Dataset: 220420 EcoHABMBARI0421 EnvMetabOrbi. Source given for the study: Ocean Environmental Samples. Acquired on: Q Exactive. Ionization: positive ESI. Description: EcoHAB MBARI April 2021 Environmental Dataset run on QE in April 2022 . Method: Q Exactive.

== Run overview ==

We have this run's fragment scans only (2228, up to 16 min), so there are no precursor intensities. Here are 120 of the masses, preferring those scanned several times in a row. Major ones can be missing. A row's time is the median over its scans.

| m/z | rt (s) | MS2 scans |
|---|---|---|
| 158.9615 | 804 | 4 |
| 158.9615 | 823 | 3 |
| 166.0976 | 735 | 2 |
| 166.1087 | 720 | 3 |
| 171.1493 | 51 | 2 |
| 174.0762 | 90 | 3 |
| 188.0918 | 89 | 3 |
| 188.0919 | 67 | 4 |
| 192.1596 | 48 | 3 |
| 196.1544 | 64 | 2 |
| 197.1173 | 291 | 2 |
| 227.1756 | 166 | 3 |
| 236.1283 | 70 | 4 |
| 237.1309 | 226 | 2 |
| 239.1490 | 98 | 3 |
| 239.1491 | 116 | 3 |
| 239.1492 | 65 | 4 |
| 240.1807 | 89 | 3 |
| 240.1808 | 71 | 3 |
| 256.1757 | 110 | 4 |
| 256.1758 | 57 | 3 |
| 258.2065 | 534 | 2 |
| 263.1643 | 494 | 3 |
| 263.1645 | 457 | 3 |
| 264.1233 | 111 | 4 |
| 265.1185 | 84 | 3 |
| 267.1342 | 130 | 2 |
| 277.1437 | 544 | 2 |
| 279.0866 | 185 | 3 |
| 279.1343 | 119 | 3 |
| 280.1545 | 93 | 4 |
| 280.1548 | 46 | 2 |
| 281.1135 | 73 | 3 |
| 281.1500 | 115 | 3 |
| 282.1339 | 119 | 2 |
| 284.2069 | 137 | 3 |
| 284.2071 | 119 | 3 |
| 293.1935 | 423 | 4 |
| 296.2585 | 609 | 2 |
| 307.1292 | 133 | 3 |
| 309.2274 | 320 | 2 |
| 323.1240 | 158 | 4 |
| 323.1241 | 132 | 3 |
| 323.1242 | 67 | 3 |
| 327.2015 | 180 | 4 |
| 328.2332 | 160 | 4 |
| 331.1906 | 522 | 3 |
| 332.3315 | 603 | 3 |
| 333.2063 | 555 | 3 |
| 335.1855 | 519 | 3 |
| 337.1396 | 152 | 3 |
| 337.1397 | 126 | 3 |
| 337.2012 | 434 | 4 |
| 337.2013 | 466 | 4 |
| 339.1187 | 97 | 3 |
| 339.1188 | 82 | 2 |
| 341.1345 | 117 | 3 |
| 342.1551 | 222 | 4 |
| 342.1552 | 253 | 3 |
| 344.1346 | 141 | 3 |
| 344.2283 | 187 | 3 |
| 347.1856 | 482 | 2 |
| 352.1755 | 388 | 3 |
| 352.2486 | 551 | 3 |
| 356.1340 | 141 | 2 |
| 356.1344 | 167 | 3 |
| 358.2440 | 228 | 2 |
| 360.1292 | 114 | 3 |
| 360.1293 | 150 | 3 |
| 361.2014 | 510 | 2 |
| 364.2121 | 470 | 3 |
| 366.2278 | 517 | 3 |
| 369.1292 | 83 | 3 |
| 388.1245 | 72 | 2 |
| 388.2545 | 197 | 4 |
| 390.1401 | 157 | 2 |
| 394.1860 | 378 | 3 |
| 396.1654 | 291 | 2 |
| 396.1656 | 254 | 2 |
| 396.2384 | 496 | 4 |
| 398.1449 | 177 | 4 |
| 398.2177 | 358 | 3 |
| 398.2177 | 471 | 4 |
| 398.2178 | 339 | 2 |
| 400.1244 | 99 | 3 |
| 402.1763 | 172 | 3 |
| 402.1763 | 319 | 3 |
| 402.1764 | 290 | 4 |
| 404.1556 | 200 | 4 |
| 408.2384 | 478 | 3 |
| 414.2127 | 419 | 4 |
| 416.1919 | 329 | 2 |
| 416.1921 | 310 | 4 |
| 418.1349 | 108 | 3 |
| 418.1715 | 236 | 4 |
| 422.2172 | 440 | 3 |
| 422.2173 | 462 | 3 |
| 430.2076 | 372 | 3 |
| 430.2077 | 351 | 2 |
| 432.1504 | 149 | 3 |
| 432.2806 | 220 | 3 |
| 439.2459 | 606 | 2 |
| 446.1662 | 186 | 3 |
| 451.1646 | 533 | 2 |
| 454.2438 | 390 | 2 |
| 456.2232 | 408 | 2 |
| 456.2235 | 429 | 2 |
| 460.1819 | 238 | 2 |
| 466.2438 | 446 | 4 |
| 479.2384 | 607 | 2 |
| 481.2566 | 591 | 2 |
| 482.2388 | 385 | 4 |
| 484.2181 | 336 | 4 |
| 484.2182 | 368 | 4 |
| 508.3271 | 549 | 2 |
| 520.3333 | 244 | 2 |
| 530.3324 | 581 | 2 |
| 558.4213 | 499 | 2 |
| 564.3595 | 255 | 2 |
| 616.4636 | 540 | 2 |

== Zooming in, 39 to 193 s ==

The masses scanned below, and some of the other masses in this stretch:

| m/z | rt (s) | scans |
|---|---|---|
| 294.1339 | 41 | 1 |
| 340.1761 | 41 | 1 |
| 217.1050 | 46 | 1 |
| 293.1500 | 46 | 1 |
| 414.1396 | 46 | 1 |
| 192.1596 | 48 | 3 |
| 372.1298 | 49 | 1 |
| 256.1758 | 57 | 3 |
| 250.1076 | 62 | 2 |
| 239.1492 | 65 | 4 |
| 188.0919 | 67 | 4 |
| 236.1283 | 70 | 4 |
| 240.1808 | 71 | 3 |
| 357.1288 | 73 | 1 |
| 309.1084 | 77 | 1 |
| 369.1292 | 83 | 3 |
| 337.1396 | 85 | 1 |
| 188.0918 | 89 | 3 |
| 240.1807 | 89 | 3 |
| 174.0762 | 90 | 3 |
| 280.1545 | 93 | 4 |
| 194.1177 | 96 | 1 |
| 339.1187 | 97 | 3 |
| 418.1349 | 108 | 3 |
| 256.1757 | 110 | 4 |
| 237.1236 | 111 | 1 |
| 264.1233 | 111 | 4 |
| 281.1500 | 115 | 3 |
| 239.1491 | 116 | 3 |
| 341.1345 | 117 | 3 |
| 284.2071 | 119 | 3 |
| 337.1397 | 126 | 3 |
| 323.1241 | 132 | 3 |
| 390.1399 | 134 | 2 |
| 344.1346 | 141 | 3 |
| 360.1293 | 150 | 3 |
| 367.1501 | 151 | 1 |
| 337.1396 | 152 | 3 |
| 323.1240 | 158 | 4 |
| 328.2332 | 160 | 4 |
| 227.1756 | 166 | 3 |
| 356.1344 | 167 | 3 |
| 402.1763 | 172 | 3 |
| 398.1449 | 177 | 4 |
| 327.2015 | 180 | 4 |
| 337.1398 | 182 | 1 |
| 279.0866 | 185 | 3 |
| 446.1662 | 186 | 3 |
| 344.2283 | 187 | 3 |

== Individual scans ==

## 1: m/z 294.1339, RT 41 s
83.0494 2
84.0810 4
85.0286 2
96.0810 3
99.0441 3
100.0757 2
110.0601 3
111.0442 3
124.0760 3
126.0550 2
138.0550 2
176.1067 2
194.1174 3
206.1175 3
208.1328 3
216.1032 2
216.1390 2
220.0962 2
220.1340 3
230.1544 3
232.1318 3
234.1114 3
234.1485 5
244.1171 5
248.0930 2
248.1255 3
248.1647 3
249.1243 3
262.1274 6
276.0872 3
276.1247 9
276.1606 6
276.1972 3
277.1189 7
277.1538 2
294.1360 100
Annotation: Ion formula C15H20NO5+; adduct and structure open.

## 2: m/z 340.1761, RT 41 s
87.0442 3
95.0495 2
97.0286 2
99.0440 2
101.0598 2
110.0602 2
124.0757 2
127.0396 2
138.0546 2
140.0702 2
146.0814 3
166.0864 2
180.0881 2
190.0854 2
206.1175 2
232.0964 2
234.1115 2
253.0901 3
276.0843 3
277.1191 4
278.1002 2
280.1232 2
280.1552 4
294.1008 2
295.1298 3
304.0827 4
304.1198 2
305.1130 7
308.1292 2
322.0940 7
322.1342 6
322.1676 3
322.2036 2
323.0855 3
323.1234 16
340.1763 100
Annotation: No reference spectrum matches. No formula scored well. Precursor loses C2H4O2 to 280.1552. By mass alone: 146.0814 C6H12NO3+, 124.0757 C7H10NO+, 110.0602 C6H8NO+, 99.0440 C5H7O2+, 87.0442 C4H7O2+.

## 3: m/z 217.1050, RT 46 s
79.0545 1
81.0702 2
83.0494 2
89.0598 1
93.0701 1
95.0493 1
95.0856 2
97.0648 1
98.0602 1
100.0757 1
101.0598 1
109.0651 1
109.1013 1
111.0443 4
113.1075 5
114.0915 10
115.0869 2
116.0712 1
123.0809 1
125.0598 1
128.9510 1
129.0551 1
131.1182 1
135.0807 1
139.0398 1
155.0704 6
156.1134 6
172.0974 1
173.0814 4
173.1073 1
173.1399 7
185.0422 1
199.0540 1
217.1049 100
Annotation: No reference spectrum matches. No formula scored well. By mass alone: 173.0814 C8H13O4+, 156.1134 C7H14N3O+, 115.0869 C5H11N2O+, 114.0915 C6H12NO+, 113.1075 C6H13N2+.

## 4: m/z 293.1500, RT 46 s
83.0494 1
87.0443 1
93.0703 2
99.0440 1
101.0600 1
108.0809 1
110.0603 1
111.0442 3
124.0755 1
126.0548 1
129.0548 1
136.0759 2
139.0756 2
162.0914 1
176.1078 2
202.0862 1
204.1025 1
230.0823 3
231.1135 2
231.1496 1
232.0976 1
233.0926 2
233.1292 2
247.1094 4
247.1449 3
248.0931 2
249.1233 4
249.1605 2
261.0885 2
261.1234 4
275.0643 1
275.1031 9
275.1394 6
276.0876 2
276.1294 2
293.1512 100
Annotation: Ion formula C15H21N2O4+; adduct and structure open.

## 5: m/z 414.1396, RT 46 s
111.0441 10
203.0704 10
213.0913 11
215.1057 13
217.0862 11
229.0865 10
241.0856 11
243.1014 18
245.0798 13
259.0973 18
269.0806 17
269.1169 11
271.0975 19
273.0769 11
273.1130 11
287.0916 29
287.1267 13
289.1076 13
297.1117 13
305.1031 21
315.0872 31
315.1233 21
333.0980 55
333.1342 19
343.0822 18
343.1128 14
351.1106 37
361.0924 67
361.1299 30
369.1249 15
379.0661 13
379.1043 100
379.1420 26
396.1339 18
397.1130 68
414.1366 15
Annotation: C18H24NO10+; most likely C18H20O10 as [M+NH4]+. No structure assigned.

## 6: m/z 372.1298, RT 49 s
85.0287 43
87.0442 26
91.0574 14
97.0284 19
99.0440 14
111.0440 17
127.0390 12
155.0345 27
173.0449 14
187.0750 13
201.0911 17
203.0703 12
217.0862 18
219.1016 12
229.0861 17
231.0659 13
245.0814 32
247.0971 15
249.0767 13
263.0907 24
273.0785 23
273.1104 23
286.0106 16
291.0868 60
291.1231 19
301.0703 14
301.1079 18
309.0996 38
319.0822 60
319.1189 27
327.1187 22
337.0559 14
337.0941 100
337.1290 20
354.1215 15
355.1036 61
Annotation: C16H22NO9+; most likely C16H18O9 as [M+NH4]+. No structure assigned.

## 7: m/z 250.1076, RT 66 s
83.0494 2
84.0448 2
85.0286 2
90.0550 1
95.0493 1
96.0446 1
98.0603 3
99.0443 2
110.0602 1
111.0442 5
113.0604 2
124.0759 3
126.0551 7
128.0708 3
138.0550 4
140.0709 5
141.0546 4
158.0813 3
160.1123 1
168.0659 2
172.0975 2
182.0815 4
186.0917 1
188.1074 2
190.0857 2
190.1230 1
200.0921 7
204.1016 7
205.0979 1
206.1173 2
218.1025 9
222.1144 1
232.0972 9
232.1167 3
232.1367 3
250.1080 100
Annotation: Ion formula C13H16NO4+; adduct and structure open.

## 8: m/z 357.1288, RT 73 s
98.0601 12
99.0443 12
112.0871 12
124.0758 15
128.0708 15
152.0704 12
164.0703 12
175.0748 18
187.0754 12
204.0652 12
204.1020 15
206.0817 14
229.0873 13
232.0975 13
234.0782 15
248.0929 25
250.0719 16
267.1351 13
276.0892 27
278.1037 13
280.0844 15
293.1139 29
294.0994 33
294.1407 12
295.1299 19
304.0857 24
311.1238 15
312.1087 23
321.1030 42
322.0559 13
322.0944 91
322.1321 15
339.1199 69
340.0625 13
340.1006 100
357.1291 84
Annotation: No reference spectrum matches. No formula scored well. Precursor loses CH2O2 to 311.1238, CH2O2 + H2O to 293.1139. By mass alone: 152.0704 C8H10NO2+, 128.0708 C6H10NO2+, 124.0758 C7H10NO+, 112.0871 C5H10N3+, 98.0601 C5H8NO+.

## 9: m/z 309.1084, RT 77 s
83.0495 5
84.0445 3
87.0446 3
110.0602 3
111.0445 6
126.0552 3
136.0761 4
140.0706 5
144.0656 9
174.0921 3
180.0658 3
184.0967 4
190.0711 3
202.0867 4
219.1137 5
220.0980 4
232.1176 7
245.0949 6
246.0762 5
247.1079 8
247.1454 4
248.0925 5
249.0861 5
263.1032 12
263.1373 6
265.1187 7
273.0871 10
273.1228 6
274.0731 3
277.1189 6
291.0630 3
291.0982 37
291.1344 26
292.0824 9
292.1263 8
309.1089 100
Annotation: C14H17N2O6+; most likely C14H16N2O6 as [M+H]+. No structure assigned.
Possible structures for C14H16N2O6 [M+H]+ (probability): Indicaxanthin, O=C([O-])C1=CC(=CC=[N+]2CCCC2C(=O)O)CC(C(=O)O)N1 0.10; not listed 0.90

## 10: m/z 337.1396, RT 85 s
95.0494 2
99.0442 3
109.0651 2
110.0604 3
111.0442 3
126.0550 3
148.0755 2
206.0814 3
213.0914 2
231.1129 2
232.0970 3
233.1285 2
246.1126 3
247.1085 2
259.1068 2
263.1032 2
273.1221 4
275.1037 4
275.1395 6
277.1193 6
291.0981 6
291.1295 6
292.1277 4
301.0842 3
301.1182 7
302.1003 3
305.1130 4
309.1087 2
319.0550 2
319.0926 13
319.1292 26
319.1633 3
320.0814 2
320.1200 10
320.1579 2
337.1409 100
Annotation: C16H21N2O6+; most likely C16H20N2O6 as [M+H]+. No structure assigned.

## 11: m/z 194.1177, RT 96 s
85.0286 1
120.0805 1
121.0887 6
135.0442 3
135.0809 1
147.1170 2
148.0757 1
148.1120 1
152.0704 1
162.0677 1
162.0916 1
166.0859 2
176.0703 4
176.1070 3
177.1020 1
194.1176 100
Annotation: C11H16NO2+; most likely C11H15NO2 as [M+H]+. No structure assigned.

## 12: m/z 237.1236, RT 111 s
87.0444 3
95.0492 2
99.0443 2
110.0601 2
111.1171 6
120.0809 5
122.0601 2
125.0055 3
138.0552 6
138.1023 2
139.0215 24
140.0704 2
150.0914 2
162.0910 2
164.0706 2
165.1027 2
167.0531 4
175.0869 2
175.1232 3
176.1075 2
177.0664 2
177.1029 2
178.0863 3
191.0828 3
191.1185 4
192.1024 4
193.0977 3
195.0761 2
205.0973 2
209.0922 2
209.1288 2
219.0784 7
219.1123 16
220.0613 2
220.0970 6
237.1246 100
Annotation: Ion formula C12H17N2O3+; adduct and structure open.

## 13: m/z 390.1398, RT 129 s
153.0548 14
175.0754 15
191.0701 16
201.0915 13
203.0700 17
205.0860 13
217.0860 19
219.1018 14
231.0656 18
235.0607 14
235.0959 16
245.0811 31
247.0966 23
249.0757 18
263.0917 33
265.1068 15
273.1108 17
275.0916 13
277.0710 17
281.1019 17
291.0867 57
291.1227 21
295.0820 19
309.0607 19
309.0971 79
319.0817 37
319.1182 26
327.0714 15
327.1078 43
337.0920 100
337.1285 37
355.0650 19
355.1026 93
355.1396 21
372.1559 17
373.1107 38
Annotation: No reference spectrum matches. Candidate ion formulas, none certain: C16H24NO10+ 0.87. If right, neutral C16H20O10, [M+NH4]+. Precursor loses H2O + NH3 to 355.1026. By mass alone: 153.0548 C8H9O3+.

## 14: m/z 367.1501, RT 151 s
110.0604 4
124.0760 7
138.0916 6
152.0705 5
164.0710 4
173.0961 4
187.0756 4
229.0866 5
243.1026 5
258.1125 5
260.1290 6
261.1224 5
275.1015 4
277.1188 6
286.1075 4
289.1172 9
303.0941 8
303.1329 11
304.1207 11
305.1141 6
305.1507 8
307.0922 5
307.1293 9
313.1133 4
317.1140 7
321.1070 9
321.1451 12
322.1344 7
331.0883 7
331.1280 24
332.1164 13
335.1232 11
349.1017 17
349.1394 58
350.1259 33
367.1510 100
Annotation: Tentative composition C17H23N2O7+. Another ion of the same compound would help confirm this.

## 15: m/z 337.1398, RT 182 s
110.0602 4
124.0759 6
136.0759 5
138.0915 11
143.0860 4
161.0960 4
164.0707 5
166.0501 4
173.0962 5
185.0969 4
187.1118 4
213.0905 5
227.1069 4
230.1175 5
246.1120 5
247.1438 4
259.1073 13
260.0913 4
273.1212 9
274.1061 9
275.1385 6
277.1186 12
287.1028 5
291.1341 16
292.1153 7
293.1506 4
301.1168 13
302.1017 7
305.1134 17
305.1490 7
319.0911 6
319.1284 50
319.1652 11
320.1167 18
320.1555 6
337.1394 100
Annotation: Tentative composition C16H21N2O6+.

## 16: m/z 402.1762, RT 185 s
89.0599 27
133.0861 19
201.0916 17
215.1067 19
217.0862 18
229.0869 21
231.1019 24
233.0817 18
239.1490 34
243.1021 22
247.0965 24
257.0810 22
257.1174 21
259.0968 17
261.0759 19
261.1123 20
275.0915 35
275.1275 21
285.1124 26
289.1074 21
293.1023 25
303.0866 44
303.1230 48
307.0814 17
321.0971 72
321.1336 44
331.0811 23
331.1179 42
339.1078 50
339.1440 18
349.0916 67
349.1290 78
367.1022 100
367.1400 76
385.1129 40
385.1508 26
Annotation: C18H28NO9+; most likely C18H24O9 as [M+NH4]+. No structure assigned.

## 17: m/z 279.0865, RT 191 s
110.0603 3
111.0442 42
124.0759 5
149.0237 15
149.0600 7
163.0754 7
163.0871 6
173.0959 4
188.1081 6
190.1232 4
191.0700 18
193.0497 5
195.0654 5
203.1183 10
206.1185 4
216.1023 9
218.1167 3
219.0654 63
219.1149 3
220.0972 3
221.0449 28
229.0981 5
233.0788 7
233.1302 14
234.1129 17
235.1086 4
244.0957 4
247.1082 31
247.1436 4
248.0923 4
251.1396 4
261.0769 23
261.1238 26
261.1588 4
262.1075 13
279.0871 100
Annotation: C14H15O6+; most likely C14H14O6 as [M+H]+. No structure assigned. This scan alone may not settle the call.

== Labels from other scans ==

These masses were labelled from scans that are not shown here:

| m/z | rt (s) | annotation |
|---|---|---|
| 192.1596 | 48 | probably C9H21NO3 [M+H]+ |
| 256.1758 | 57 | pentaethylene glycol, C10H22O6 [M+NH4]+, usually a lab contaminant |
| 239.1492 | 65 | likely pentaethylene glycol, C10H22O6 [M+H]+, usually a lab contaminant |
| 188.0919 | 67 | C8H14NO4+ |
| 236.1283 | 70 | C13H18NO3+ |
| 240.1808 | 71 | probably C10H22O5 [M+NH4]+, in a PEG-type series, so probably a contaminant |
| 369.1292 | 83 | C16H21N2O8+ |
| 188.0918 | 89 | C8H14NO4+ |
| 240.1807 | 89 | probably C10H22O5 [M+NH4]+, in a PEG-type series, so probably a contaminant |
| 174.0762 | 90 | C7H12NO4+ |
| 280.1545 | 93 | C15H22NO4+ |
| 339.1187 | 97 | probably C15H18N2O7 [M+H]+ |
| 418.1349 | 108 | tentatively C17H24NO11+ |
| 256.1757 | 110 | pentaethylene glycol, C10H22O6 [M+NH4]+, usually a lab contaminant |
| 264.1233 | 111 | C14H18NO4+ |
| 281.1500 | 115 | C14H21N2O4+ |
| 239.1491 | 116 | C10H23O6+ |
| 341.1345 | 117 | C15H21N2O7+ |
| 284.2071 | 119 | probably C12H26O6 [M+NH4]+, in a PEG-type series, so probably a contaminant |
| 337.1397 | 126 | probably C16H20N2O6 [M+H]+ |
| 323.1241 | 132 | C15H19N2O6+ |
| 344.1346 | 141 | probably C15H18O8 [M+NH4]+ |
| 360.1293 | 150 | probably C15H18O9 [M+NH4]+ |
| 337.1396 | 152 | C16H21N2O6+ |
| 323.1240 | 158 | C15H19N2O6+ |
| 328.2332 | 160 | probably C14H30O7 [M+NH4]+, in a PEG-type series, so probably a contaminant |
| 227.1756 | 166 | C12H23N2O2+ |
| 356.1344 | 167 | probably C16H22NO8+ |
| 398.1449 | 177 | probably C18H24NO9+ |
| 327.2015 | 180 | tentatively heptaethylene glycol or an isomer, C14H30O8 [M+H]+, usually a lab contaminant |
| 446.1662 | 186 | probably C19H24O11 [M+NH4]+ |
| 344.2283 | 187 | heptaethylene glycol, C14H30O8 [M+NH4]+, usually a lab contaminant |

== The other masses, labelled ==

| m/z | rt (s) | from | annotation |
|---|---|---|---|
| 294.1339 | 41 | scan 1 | probably C15H20NO5+ |
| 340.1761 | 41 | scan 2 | unknown |
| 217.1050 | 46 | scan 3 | unknown |
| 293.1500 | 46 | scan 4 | C15H21N2O4+ |
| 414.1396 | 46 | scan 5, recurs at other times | probably C18H20O10 [M+NH4]+ (perhaps background, or a peak's tail) |
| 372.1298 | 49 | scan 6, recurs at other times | probably C16H18O9 [M+NH4]+ (perhaps background, or a peak's tail) |
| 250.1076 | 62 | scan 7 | C13H16NO4+ |
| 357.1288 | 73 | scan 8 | unknown |
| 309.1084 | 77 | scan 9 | probably C14H16N2O6 [M+H]+ |
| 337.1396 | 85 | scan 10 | probably C16H20N2O6 [M+H]+ |
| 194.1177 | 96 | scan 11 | probably C11H15NO2 [M+H]+ |
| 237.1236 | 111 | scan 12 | C12H17N2O3+ |
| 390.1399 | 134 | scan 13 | unknown |
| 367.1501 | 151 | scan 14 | tentatively C17H23N2O7+ |
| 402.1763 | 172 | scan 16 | probably C18H24O9 [M+NH4]+ |
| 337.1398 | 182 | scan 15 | tentatively C16H21N2O6+ |
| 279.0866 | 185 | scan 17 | probably C14H14O6 [M+H]+ |